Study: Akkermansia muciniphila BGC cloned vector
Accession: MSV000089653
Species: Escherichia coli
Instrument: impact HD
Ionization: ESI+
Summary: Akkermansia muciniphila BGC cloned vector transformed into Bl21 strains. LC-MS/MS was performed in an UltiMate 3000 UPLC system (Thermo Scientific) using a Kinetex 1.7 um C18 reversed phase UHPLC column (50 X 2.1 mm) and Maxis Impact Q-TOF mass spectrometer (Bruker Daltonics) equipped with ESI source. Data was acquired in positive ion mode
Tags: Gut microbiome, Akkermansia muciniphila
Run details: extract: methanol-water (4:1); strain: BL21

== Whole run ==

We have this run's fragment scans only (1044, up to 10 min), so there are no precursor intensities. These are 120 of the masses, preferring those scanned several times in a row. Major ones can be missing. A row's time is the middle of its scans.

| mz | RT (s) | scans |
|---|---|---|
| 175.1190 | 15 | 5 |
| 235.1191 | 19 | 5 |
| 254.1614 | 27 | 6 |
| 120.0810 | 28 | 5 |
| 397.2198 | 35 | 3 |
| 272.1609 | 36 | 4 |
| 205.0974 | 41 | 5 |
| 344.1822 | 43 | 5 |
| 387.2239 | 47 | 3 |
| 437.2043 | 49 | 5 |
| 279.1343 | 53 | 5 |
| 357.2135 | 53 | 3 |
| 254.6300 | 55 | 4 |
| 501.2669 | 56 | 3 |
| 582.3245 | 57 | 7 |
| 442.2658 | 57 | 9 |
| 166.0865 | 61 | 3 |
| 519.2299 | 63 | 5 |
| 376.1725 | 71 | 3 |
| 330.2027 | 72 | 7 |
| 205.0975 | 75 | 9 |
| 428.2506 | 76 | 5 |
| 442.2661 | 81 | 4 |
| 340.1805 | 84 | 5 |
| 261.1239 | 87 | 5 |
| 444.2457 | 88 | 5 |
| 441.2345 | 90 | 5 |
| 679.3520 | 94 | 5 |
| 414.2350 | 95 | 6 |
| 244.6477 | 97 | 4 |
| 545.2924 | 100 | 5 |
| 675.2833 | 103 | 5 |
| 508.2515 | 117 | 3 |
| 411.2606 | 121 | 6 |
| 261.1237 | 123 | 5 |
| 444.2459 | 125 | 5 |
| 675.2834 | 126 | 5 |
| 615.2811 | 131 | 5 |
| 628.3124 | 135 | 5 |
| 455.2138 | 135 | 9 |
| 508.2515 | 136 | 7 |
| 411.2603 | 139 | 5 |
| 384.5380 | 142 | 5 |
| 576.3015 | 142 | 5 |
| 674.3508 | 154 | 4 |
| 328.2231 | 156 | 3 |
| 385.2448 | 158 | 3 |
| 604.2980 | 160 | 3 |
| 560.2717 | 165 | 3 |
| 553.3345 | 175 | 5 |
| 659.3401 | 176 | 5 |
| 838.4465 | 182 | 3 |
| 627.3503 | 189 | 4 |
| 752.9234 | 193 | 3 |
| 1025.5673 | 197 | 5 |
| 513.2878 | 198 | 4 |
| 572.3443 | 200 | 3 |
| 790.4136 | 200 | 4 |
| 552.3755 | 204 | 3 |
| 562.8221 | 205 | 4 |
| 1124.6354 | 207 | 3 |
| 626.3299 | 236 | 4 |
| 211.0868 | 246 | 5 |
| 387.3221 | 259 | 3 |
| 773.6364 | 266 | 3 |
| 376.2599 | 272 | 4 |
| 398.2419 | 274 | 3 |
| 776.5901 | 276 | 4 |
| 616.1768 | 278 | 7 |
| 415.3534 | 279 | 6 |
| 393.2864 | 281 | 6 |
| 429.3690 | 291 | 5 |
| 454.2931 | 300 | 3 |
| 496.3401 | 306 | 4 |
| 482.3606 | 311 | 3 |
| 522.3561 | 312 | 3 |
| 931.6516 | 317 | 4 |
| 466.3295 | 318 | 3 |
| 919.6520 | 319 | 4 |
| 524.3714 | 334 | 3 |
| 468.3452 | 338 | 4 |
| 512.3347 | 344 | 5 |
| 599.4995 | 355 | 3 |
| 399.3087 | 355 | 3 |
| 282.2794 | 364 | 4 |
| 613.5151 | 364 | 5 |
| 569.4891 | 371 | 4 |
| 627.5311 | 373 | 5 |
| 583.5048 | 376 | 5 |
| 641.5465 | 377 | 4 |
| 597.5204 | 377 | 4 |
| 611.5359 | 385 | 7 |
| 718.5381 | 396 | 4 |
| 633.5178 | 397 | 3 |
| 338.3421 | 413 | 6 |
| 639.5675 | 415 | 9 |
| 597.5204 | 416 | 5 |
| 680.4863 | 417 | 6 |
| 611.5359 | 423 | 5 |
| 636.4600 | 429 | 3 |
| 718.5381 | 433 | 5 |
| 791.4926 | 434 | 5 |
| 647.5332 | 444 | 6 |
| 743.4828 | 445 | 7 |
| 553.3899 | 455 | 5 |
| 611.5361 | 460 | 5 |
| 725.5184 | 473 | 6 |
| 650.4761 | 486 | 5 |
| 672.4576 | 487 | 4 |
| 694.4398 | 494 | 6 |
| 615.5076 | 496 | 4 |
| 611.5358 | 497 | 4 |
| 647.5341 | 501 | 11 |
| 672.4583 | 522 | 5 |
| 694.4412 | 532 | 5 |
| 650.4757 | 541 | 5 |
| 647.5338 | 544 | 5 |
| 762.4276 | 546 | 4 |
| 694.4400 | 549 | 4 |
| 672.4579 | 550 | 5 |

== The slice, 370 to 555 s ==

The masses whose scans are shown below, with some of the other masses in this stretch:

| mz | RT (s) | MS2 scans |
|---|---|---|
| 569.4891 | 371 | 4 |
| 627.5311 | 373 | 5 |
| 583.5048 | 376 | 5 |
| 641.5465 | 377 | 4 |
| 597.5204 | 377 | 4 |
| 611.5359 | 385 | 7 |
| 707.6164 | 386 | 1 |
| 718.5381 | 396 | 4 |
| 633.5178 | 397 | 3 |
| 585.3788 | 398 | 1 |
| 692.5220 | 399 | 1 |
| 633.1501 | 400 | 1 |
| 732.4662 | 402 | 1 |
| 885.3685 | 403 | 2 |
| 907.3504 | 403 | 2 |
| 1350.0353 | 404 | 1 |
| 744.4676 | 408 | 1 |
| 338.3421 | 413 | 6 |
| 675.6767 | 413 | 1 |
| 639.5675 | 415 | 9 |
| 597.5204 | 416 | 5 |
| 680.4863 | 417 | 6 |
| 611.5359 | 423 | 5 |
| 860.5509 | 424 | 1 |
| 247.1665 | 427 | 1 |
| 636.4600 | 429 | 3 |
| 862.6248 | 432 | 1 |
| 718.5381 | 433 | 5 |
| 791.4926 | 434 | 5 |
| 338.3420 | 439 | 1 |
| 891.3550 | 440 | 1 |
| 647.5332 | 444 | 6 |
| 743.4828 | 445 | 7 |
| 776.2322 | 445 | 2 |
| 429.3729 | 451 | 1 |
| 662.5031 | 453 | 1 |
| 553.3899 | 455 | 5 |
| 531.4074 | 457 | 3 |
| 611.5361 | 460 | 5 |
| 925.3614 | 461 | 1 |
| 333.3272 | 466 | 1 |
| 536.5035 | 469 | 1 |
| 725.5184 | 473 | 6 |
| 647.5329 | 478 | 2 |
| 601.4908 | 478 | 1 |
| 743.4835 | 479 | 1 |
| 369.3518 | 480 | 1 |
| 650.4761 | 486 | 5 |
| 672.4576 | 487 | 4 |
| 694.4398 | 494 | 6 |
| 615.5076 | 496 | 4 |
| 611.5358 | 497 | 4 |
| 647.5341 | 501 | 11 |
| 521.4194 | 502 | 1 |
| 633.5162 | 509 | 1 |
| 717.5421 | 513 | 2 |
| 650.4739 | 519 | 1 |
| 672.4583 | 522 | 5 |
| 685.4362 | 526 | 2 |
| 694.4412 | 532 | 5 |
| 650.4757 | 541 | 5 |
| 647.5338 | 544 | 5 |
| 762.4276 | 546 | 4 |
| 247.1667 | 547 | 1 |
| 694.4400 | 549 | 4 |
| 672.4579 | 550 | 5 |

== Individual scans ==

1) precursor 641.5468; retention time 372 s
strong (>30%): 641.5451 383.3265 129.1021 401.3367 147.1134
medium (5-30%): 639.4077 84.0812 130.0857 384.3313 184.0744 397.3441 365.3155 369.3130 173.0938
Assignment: C37H73N2O6+; most likely C37H72N2O6 as [M+H]+. No structure assigned. Likely class: Carboxylic acids and derivatives.
Assigned peaks:
  641.5451 precursor
  397.3441 C23H45N2O3+
  383.3265 C22H43N2O3+
  369.3130 C21H41N2O3+
  147.1134 C6H15N2O2+
  130.0857 C6H12NO2+
  129.1021 C6H13N2O+
  84.0812 C5H10N+

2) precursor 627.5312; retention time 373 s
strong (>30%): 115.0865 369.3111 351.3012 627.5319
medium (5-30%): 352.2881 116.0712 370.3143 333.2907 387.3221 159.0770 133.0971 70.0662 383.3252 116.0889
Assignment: C36H71N2O6+; most likely C36H70N2O6 as [M+H]+. No structure assigned. Likely class: Carboxylic acids and derivatives.
Assigned peaks:
  627.5319 precursor
  387.3221 C21H43N2O4+
  369.3111 C21H41N2O3+
  351.3012 C21H39N2O2+
  333.2907 C21H37N2O+
  159.0770 C6H11N2O3+
  133.0971 C5H13N2O2+
  116.0712 C5H10NO2+
  115.0865 C5H11N2O+
  70.0662 C4H8N+

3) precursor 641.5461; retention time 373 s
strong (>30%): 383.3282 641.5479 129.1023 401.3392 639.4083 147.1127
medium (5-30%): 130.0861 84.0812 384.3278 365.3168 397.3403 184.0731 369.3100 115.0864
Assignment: C37H73N2O6+; most likely C37H72N2O6 as [M+H]+. No structure assigned. Likely class: Carboxylic acids and derivatives.
Assigned peaks:
  641.5479 precursor
  401.3392 C22H45N2O4+
  383.3282 C22H43N2O3+
  365.3168 C22H41N2O2+
  147.1127 C6H15N2O2+
  130.0861 C6H12NO2+
  129.1023 C6H13N2O+
  115.0864 C5H11N2O+
  84.0812 C5H10N+

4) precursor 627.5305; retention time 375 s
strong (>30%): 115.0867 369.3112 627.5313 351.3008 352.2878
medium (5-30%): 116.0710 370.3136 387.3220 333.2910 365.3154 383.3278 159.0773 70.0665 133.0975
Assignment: C36H71N2O6+; most likely C36H70N2O6 as [M+H]+. No structure assigned. Likely class: Carboxylic acids and derivatives.
Assigned peaks:
  627.5313 precursor
  387.3220 C21H43N2O4+
  383.3278 C22H43N2O3+
  369.3112 C21H41N2O3+
  351.3008 C21H39N2O2+
  333.2910 C21H37N2O+
  159.0773 C6H11N2O3+
  133.0975 C5H13N2O2+
  116.0710 C5H10NO2+
  115.0867 C5H11N2O+

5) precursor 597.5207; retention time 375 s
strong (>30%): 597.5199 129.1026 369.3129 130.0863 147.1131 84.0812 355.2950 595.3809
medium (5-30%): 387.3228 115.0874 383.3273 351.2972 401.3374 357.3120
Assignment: C35H69N2O5+; most likely C35H68N2O5 as [M+H]+. No structure assigned. Likely class: Carboxylic acids and derivatives.
Assigned peaks:
  597.5199 precursor
  401.3374 C22H45N2O4+
  387.3228 C21H43N2O4+
  383.3273 C22H43N2O3+
  369.3129 C21H41N2O3+
  357.3120 C20H41N2O3+
  147.1131 C6H15N2O2+
  130.0863 C6H12NO2+
  129.1026 C6H13N2O+
  115.0874 C5H11N2O+
  84.0812 C5H10N+

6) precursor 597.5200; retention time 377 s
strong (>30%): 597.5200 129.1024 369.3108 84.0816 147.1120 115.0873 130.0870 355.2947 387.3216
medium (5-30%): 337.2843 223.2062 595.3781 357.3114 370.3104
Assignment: C35H69N2O5+; most likely C35H68N2O5 as [M+H]+. No structure assigned. Likely class: Carboxylic acids and derivatives.
Assigned peaks:
  597.5200 precursor
  387.3216 C21H43N2O4+
  369.3108 C21H41N2O3+
  357.3114 C20H41N2O3+
  223.2062 C15H27O+
  130.0870 C6H12NO2+
  129.1024 C6H13N2O+
  115.0873 C5H11N2O+
  84.0816 C5H10N+

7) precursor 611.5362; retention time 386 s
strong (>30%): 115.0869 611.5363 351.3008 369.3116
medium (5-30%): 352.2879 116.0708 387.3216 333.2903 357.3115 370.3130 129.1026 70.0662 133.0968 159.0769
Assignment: C36H71N2O5+; most likely C36H70N2O5 as [M+H]+. No structure assigned. Likely class: Carboxylic acids and derivatives.
Assigned peaks:
  611.5363 precursor
  387.3216 C21H43N2O4+
  369.3116 C21H41N2O3+
  357.3115 C20H41N2O3+
  351.3008 C21H39N2O2+
  333.2903 C21H37N2O+
  159.0769 C6H11N2O3+
  133.0968 C5H13N2O2+
  129.1026 C6H13N2O+
  116.0708 C5H10NO2+
  115.0869 C5H11N2O+
  70.0662 C4H8N+
Structure candidates for C36H70N2O5 [M+H]+, most likely first:
  CCCCCCCCCCCCCC(CC(=O)NC(CCCN)C(=O)O)OC(=O)CCCCCCCCCCCC(C)C (in silico), p=0.08
  CCCCCCCCCCCCCCC(=O)OC(CCCCCCCCCCCCC)CC(=O)NC(CCCN)C(=O)O (in silico), p=0.03
  CC(C)CCCCCCCCCCCC(=O)OC(CCCCCCCCCCC(C)C)CC(=O)NC(CCCN)C(=O)O (in silico), p=0.03
  other, p=0.86

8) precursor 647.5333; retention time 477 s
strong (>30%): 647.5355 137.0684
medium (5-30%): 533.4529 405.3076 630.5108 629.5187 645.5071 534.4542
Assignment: C37H72N2NaO5+; most likely C37H72N2O5 as [M+Na]+. No structure assigned. Likely class: Carboxylic acids and derivatives.
Assigned peaks:
  647.5355 precursor
  137.0684 C5H10N2NaO+

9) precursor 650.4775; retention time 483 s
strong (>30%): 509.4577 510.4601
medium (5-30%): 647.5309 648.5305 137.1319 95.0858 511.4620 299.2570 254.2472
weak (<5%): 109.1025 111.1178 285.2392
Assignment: PE 29:0, C34H68NO8P, [M+H]+; phosphatidylethanolamine by its class-specific fragments.
Assigned peaks:
  509.4577 C32H61O4+
  137.1319 C10H17+
  111.1178 C8H15+
  95.0858 C7H11+

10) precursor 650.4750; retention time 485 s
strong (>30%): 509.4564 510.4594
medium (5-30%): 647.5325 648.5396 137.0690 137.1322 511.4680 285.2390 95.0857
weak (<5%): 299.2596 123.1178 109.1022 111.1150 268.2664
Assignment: Lipid: PE 29:0 (C34H68NO8P, [M+H]+). Only the total of carbons and double bonds is known.
Assigned peaks:
  509.4564 C32H61O4+
  299.2596 C18H35O3+
  137.1322 C10H17+
  123.1178 C9H15+
  95.0857 C7H11+

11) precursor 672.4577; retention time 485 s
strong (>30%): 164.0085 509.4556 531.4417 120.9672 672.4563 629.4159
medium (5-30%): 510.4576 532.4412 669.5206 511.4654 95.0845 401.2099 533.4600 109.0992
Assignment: Elutes with scan 9, and together they fit one molecule, C34H68NO8P, as [M+H]+ there and [M+Na]+ here. So this ion is probably C34H68NNaO8P+.
Assigned peaks:
  672.4563 precursor
  629.4159 C32H63NaO8P+ loss of C2H5N
  509.4556 C30H62NaO4+
  164.0085 C2H8NNaO4P+

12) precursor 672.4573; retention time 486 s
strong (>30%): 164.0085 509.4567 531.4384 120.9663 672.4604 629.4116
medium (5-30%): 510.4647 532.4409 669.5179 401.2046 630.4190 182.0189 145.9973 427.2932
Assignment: Appears at about the same time as scan 9, and together they fit one molecule, C34H68NO8P, as [M+H]+ there and [M+Na]+ here. So this ion is probably C34H68NNaO8P+.
Assigned peaks:
  672.4604 precursor
  531.4384 C32H60NaO4+
  182.0189 C2H10NNaO5P+
  164.0085 C2H8NNaO4P+
  145.9973 C2H6NNaO3P+

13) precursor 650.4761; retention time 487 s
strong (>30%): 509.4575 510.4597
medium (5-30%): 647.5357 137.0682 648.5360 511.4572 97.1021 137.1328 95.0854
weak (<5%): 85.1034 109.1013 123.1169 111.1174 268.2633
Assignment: Lipid: PE 29:0 (C34H68NO8P, [M+H]+).
Assigned peaks:
  509.4575 C32H61O4+
  137.1328 C10H17+
  109.1013 C8H13+
  97.1021 C7H13+
  95.0854 C7H11+

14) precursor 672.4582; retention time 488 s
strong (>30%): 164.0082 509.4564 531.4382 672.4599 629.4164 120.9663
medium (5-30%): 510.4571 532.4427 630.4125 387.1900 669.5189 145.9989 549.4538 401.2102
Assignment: Appears at about the same time as scan 9, and together they fit one molecule, C34H68NO8P, as [M+H]+ there and [M+Na]+ here. So this ion is probably C34H68NNaO8P+.
Assigned peaks:
  672.4599 precursor
  630.4125 C31H62NNaO8P+ loss of C3H6
  629.4164 C32H63NaO8P+ loss of C2H5N
  531.4382 C32H60NaO4+
  164.0082 C2H8NNaO4P+
  145.9989 C2H6NNaO3P+

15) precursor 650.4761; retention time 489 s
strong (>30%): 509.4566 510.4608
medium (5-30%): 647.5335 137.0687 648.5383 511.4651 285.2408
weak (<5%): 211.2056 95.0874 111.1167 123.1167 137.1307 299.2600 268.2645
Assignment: [M+H]+ of PE 29:0, C34H68NO8P (rule-based lipid annotation). Only the total of carbons and double bonds is known.
Assigned peaks:
  509.4566 C32H61O4+
  211.2056 C14H27O+
  123.1167 C9H15+
  111.1167 C8H15+

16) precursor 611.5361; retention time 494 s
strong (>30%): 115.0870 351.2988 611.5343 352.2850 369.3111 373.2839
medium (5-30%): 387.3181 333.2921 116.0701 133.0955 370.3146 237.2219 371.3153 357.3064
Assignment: C36H71N2O5+; most likely C36H70N2O5 as [M+H]+. No structure assigned. Likely class: Carboxylic acids and derivatives.
Assigned peaks:
  611.5343 precursor
  369.3111 C21H41N2O3+
  352.2850 C21H38NO3+
  237.2219 C16H29O+
  116.0701 C5H10NO2+
  115.0870 C5H11N2O+
Structure candidates for C36H70N2O5 [M+H]+, most likely first:
  CCCCCCCCCCCCCC(CC(=O)NC(CCCN)C(=O)O)OC(=O)CCCCCCCCCCCC(C)C (in silico), p=0.08
  CCCCCCCCCCCCCCC(=O)OC(CCCCCCCCCCCCC)CC(=O)NC(CCCN)C(=O)O (in silico), p=0.03
  CC(C)CCCCCCCCCCCC(=O)OC(CCCCCCCCCCC(C)C)CC(=O)NC(CCCN)C(=O)O (in silico), p=0.03
  other, p=0.86

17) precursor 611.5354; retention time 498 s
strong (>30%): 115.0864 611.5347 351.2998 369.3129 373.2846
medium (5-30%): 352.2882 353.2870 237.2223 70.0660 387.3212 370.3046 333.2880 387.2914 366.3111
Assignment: C36H71N2O5+; most likely C36H70N2O5 as [M+H]+. No structure assigned. Likely class: Carboxylic acids and derivatives.
Assigned peaks:
  611.5347 precursor
  369.3129 C21H41N2O3+
  237.2223 C16H29O+
  115.0864 C5H11N2O+
  70.0660 C4H8N+
Structure candidates for C36H70N2O5 [M+H]+, most likely first:
  CCCCCCCCCCCCCC(CC(=O)NC(CCCN)C(=O)O)OC(=O)CCCCCCCCCCCC(C)C (in silico), p=0.08
  CCCCCCCCCCCCCCC(=O)OC(CCCCCCCCCCCCC)CC(=O)NC(CCCN)C(=O)O (in silico), p=0.03
  CC(C)CCCCCCCCCCCC(=O)OC(CCCCCCCCCCC(C)C)CC(=O)NC(CCCN)C(=O)O (in silico), p=0.03
  other, p=0.86

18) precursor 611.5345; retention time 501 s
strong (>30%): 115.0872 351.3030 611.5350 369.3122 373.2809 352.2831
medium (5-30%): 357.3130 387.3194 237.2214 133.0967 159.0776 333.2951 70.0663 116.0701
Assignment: C36H71N2O5+; most likely C36H70N2O5 as [M+H]+. No structure assigned. Likely class: Carboxylic acids and derivatives.
Assigned peaks:
  611.5350 precursor
  369.3122 C21H41N2O3+
  357.3130 C20H41N2O3+
  237.2214 C16H29O+
  159.0776 C6H11N2O3+
  133.0967 C5H13N2O2+
  116.0701 C5H10NO2+
  115.0872 C5H11N2O+
Structure candidates for C36H70N2O5 [M+H]+, most likely first:
  CCCCCCCCCCCCCC(CC(=O)NC(CCCN)C(=O)O)OC(=O)CCCCCCCCCCCC(C)C (in silico), p=0.08
  CCCCCCCCCCCCCCC(=O)OC(CCCCCCCCCCCCC)CC(=O)NC(CCCN)C(=O)O (in silico), p=0.03
  CC(C)CCCCCCCCCCCC(=O)OC(CCCCCCCCCCC(C)C)CC(=O)NC(CCCN)C(=O)O (in silico), p=0.03
  other, p=0.86

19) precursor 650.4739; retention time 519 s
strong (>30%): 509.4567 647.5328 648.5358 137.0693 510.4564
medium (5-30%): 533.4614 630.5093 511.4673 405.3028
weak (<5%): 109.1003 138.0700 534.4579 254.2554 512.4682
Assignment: phosphatidylethanolamine; PE 29:0; C34H68NO8P; [M+H]+.
Assigned peaks:
  509.4567 C32H61O4+

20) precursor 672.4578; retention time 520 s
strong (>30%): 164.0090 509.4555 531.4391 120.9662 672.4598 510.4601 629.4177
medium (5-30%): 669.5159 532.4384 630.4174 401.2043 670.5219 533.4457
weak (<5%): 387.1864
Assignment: Appears at about the same time as scan 19, and together they fit one molecule, C34H68NO8P, as [M+H]+ there and [M+Na]+ here. That would make the ion C34H68NNaO8P+.
Assigned peaks:
  672.4598 precursor
  629.4177 C32H63NaO8P+ loss of C2H5N
  532.4384 C33H58NO4+
  531.4391 C32H60NaO4+
  509.4555 C30H62NaO4+
  164.0090 C2H8NNaO4P+

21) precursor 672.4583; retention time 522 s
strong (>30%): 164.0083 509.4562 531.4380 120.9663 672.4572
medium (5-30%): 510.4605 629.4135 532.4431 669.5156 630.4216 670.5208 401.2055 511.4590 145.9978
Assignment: Elutes with scan 19, and together they fit one molecule, C34H68NO8P, as [M+H]+ there and [M+Na]+ here. So this ion is probably C34H68NNaO8P+.
Assigned peaks:
  672.4572 precursor
  531.4380 C32H60NaO4+
  164.0083 C2H8NNaO4P+
  145.9978 C2H6NNaO3P+

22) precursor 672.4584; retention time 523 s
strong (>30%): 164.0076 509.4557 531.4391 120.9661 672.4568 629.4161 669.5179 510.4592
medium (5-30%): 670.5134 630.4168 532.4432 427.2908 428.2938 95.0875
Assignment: Elutes with scan 19, and the two masses fit one molecule, C34H68NO8P, as [M+H]+ there and [M+Na]+ here. That would make the ion C34H68NNaO8P+.
Assigned peaks:
  672.4568 precursor
  629.4161 C32H63NaO8P+ loss of C2H5N
  531.4391 C32H60NaO4+
  509.4557 C30H62NaO4+
  428.2938 C23H43NO4P+

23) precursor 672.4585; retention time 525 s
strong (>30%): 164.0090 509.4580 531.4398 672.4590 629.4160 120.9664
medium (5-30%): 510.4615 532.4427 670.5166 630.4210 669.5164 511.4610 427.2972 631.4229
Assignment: Appears at about the same time as scan 19, and the two masses fit one molecule, C34H68NO8P, as [M+H]+ there and [M+Na]+ here. The ion is then C34H68NNaO8P+.
Assigned peaks:
  672.4590 precursor
  629.4160 C32H63NaO8P+ loss of C2H5N
  531.4398 C32H60NaO4+
  509.4580 C32H61O4+
  427.2972 C24H44O4P+
  164.0090 C2H8NNaO4P+

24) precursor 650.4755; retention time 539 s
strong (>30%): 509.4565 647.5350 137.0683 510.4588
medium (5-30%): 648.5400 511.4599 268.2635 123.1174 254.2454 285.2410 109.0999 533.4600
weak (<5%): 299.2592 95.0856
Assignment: Fragments are those of a phosphatidylethanolamine. Mass fits PE 29:0, C34H68NO8P, as [M+H]+. Sum composition; the individual chains are not resolved.
Assigned peaks:
  509.4565 C32H61O4+
  299.2592 C18H35O3+
  268.2635 C17H34NO+
  123.1174 C9H15+

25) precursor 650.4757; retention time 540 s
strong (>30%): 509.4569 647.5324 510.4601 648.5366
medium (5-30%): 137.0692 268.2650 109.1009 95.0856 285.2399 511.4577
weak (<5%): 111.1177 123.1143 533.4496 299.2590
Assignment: Fragments are those of a phosphatidylethanolamine. Mass fits PE 29:0, C34H68NO8P, as [M+H]+.
Assigned peaks:
  509.4569 C32H61O4+
  299.2590 C18H35O3+
  268.2650 C17H34NO+
  111.1177 C8H15+
  109.1009 C8H13+
  95.0856 C7H11+

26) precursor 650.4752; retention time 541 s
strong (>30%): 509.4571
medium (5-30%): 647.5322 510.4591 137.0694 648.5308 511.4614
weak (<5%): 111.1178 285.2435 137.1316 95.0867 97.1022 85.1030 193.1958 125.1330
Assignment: PE 29:0, C34H68NO8P, [M+H]+; phosphatidylethanolamine by its class-specific fragments.
Assigned peaks:
  509.4571 C32H61O4+
  285.2435 C17H33O3+
  111.1178 C8H15+

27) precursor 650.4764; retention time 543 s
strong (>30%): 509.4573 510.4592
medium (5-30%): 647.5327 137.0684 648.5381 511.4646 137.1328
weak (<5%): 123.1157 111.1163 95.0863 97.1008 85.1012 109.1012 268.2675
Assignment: Level 3: PE 29:0 | C34H68NO8P | [M+H]+. Only the total of carbons and double bonds is known.
Assigned peaks:
  509.4573 C32H61O4+
  137.1328 C10H17+
  111.1163 C8H15+
  95.0863 C7H11+

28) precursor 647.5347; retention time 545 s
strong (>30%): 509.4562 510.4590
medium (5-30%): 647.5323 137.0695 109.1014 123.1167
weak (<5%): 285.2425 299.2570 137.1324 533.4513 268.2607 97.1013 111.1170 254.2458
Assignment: C37H72N2NaO5+; most likely C37H72N2O5 as [M+Na]+. No structure assigned. Likely class: Carboxylic acids and derivatives.
Assigned peaks:
  647.5323 precursor
  285.2425 C17H33O3+
  137.0695 C5H10N2NaO+
  123.1167 C9H15+
  109.1014 C8H13+
Structure candidates for C37H72N2O5 [M+Na]+, most likely first:
  Ornithine-containing lipid, CC(C)CCCCCCCCCCCC(=O)OC(CCCCCCCCCCCC(C)C)CC(=O)NC(CCCN)C(=O)O, p=0.11
  NAOrn 15:0/17:0, CCCCCCCCCCCCCCC(=O)OC(CCCCCCCC)CCCCCCCC(=O)NC(CCCN)C(=O)O, p=0.07
  other, p=0.82

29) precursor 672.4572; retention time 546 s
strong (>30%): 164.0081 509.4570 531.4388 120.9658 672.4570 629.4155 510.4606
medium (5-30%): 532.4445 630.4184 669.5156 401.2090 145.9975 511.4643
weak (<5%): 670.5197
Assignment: C34H68NNaO8P+; most likely C34H68NO8P as [M+Na]+. No structure assigned. Likely class: Glycerophospholipids.
Assigned peaks:
  672.4570 precursor
  629.4155 C32H63NaO8P+ loss of C2H5N
  531.4388 C32H60NaO4+
  509.4570 C32H61O4+
  164.0081 C2H8NNaO4P+
  145.9975 C2H6NNaO3P+

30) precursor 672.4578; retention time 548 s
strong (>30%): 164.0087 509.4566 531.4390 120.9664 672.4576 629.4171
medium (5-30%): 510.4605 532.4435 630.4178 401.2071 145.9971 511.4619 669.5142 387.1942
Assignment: C34H68NNaO8P+; most likely C34H68NO8P as [M+Na]+. No structure assigned. Likely class: Glycerophospholipids.
Assigned peaks:
  672.4576 precursor
  629.4171 C32H63NaO8P+ loss of C2H5N
  531.4390 C32H60NaO4+
  401.2071 C18H35NaO6P+
  164.0087 C2H8NNaO4P+
  145.9971 C2H6NNaO3P+

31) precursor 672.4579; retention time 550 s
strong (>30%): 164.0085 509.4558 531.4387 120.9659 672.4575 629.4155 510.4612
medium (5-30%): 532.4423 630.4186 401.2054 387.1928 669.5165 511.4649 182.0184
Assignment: C34H68NNaO8P+; most likely C34H68NO8P as [M+Na]+. No structure assigned. Likely class: Glycerophospholipids.
Assigned peaks:
  672.4575 precursor
  629.4155 C32H63NaO8P+ loss of C2H5N
  531.4387 C32H60NaO4+
  387.1928 C17H33NaO6P+
  182.0184 C2H10NNaO5P+
  164.0085 C2H8NNaO4P+

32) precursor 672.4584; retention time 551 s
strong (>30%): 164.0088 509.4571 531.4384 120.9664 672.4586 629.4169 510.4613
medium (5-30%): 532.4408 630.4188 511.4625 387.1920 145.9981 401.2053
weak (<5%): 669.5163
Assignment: C34H68NNaO8P+; most likely C34H68NO8P as [M+Na]+. No structure assigned. Likely class: Glycerophospholipids.
Assigned peaks:
  672.4586 precursor
  629.4169 C32H63NaO8P+ loss of C2H5N
  531.4384 C32H60NaO4+
  509.4571 C32H61O4+
  387.1920 C17H33NaO6P+
  164.0088 C2H8NNaO4P+
  145.9981 C2H6NNaO3P+

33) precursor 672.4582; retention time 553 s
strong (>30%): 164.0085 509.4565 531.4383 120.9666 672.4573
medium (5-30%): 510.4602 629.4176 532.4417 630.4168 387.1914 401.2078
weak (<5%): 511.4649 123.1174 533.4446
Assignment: C34H68NNaO8P+; most likely C34H68NO8P as [M+Na]+. No structure assigned. Likely class: Glycerophospholipids.
Assigned peaks:
  672.4573 precursor
  629.4176 C32H63NaO8P+ loss of C2H5N
  531.4383 C32H60NaO4+
  401.2078 C18H35NaO6P+
  387.1914 C17H33NaO6P+
  164.0085 C2H8NNaO4P+
  123.1174 C9H15+

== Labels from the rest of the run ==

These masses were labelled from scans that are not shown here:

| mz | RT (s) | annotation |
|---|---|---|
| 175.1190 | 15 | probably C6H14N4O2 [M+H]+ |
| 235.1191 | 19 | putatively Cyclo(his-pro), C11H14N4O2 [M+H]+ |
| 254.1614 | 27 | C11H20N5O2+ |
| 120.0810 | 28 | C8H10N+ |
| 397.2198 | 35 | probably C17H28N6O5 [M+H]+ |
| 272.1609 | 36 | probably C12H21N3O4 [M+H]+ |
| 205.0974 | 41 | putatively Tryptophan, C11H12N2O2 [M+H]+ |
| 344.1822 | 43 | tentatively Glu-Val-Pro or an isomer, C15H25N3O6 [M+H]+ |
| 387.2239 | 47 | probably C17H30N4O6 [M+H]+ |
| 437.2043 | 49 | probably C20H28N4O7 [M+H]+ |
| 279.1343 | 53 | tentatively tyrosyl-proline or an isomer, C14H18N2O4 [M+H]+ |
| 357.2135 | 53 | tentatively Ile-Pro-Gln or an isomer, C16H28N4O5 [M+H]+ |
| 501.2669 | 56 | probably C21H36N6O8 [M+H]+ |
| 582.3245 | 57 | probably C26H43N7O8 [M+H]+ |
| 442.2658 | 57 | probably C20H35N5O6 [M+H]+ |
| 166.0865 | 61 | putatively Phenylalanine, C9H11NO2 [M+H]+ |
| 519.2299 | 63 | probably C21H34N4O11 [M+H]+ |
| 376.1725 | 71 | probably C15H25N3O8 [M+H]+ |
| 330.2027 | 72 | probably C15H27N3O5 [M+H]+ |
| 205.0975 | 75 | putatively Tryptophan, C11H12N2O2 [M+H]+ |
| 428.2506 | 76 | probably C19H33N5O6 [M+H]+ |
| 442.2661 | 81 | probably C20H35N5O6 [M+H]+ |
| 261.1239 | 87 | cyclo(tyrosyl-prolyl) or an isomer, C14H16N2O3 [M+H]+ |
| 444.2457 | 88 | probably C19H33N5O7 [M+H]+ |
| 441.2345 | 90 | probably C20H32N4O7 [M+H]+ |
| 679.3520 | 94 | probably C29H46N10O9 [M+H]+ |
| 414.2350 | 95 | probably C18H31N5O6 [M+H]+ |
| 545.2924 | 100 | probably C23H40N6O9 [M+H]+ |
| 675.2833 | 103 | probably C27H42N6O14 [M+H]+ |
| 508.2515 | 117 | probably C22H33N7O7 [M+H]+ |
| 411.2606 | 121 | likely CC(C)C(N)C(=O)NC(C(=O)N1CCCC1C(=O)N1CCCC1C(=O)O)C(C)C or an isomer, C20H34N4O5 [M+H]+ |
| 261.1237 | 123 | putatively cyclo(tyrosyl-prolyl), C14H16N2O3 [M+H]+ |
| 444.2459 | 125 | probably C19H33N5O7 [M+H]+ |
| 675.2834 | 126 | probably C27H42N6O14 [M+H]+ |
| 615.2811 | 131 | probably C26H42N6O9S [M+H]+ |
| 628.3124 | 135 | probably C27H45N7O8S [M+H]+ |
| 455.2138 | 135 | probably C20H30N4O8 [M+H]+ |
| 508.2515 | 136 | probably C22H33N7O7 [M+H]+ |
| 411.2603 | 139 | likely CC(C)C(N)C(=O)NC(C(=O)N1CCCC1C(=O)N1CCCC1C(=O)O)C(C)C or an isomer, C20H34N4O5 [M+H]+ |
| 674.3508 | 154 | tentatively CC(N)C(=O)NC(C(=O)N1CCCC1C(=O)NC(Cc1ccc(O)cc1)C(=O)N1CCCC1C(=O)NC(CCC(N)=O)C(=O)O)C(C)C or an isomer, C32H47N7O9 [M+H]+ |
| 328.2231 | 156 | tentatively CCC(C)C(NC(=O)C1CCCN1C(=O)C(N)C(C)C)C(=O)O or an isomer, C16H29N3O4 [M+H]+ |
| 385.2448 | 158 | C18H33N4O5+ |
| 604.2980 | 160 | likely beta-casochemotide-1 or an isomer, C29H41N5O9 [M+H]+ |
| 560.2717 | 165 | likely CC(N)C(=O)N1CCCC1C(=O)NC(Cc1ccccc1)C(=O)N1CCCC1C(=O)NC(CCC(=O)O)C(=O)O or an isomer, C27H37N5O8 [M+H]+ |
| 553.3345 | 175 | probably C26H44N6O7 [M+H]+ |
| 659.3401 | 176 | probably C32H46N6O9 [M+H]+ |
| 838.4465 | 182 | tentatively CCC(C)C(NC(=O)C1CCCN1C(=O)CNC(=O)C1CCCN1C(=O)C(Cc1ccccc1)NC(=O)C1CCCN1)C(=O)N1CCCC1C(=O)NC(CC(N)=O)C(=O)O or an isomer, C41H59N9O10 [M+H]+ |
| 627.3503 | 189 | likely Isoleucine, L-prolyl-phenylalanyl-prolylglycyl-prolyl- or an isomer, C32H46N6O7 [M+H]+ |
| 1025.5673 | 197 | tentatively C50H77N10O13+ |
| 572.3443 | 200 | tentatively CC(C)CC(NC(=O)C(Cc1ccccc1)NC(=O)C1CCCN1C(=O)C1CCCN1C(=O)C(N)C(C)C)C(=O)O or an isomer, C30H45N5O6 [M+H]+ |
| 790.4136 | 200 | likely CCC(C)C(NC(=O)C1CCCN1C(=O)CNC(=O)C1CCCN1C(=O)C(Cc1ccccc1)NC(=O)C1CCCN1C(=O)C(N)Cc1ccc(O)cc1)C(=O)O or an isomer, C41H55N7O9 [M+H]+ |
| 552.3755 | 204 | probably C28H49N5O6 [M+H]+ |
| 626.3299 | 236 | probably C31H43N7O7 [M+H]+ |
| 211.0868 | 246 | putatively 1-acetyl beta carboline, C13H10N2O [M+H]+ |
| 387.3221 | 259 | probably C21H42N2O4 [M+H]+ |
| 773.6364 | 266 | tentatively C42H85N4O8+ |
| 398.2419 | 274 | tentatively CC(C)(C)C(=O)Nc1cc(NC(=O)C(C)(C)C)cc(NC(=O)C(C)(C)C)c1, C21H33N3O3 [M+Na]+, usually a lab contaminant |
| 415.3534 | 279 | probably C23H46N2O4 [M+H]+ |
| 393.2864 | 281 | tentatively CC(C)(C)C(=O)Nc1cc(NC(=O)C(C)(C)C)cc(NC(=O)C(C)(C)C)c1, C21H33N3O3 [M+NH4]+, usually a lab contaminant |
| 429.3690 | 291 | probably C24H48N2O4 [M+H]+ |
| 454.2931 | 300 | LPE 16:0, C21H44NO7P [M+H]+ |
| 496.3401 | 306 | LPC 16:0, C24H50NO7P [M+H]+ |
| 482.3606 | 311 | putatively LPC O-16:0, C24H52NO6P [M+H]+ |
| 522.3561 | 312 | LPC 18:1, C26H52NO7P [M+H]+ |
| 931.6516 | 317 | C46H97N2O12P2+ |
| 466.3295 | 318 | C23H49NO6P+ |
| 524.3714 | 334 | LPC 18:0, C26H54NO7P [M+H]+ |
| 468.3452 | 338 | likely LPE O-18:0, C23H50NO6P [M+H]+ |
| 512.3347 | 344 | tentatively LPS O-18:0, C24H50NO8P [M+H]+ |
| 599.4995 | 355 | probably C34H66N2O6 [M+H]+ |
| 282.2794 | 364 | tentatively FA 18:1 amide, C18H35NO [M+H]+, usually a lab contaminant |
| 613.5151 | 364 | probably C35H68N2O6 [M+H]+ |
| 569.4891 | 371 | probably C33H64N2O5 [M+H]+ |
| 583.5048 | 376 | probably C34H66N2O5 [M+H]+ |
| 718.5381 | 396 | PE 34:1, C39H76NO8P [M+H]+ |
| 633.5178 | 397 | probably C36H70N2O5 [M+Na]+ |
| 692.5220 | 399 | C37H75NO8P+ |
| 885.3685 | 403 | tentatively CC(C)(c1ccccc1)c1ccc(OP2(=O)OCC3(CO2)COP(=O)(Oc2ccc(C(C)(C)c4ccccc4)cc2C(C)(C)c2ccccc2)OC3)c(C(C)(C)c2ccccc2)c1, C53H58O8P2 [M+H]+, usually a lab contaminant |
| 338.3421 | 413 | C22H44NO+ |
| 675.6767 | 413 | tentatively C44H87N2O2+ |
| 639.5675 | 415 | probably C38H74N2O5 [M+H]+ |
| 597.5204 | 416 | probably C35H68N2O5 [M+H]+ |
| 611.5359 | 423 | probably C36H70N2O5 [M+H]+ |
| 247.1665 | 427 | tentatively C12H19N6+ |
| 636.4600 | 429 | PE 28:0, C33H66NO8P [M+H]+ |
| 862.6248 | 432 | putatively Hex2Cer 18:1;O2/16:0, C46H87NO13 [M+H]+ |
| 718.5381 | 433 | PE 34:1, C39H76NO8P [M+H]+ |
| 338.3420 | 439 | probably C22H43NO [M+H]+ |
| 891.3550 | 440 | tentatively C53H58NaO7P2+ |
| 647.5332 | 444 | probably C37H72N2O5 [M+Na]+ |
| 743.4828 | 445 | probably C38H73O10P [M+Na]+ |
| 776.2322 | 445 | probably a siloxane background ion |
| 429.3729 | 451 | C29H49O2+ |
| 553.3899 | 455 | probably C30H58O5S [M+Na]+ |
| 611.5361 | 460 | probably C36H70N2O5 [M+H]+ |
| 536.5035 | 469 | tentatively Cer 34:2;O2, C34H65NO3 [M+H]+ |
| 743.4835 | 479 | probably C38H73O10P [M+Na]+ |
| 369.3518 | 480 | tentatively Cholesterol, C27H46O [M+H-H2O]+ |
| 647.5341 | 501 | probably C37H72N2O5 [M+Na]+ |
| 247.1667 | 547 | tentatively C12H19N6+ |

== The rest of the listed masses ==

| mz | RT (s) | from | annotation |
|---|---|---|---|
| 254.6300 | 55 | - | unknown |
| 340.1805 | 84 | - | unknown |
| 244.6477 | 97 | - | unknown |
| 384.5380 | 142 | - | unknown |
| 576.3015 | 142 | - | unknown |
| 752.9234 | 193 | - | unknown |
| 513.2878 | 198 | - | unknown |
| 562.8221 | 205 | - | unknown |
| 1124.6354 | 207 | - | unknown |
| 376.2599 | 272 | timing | probably [M+H]+ of the molecule that gives 398.2419 (C21H33N3O3), usually a lab contaminant |
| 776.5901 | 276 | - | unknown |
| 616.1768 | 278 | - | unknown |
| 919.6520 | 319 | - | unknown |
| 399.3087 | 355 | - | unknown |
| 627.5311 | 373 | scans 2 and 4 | probably C36H70N2O6 [M+H]+ |
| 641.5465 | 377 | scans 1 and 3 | probably C37H72N2O6 [M+H]+ |
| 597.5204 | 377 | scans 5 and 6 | probably C35H68N2O5 [M+H]+ |
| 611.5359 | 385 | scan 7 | probably C36H70N2O5 [M+H]+ |
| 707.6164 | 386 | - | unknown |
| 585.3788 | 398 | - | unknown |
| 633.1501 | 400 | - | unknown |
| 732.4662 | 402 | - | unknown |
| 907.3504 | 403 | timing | probably [M+Na]+ of the molecule that gives 885.3685 (C53H58O8P2), usually a lab contaminant |
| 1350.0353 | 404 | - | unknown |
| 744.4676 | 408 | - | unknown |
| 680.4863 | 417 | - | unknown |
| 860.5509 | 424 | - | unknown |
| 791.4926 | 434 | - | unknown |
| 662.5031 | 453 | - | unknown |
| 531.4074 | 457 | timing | probably [M+H]+ of the molecule that gives 553.3899 (C30H58O5S) |
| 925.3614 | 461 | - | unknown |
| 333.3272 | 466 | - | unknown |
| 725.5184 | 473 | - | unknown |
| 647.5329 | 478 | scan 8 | probably C37H72N2O5 [M+Na]+ |
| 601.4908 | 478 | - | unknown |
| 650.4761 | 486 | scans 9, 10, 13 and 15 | PE 29:0, C34H68NO8P [M+H]+ |
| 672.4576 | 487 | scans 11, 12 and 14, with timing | probably [M+Na]+ of the molecule that gives 650.4761 (PE 29:0) |
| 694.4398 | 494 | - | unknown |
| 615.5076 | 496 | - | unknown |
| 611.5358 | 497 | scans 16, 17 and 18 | probably C36H70N2O5 [M+H]+ |
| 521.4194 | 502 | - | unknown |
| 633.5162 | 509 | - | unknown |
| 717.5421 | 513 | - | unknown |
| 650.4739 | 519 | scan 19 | PE 29:0, C34H68NO8P [M+H]+ |
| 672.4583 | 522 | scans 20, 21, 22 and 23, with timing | probably [M+Na]+ of the molecule that gives 650.4739 (PE 29:0) |
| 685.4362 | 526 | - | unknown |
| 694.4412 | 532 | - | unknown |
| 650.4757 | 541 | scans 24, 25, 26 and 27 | PE 29:0, C34H68NO8P [M+H]+ |
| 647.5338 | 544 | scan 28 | probably C37H72N2O5 [M+Na]+ |
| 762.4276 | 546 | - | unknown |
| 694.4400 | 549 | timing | probably [M+2Na-H]+ of the molecule that gives 672.4579 (C34H68NO8P) |
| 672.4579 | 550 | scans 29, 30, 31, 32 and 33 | probably C34H68NO8P [M+Na]+ |

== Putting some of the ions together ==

- At 274 s, 2 masses probably come from one molecule, tentatively CC(C)(C)C(=O)Nc1cc(NC(=O)C(C)(C)C)cc(NC(=O)C(C)(C)C)c1 (C21H33N3O3), usually a lab contaminant: 398.2419 [M+Na]+ and 376.2599 [M+H]+.
- At 403 s, 2 masses probably come from one molecule, tentatively CC(C)(c1ccccc1)c1ccc(OP2(=O)OCC3(CO2)COP(=O)(Oc2ccc(C(C)(C)c4ccccc4)cc2C(C)(C)c2ccccc2)OC3)c(C(C)(C)c2ccccc2)c1 (C53H58O8P2), usually a lab contaminant: 885.3685 [M+H]+ and 907.3504 [M+Na]+.
- At 455 s, 2 masses probably come from one molecule, C30H58O5S: 553.3899 [M+Na]+ and 531.4074 [M+H]+.
- At 486 s, 2 masses probably come from one molecule, PE 29:0 (C34H68NO8P): 650.4761 [M+H]+ and 672.4576 [M+Na]+.
- At 519 s, 2 masses probably come from one molecule, PE 29:0 (C34H68NO8P): 650.4739 [M+H]+ and 672.4583 [M+Na]+.
- At 550 s, 2 masses probably come from one molecule, C34H68NO8P: 672.4579 [M+Na]+ and 694.4400 [M+2Na-H]+.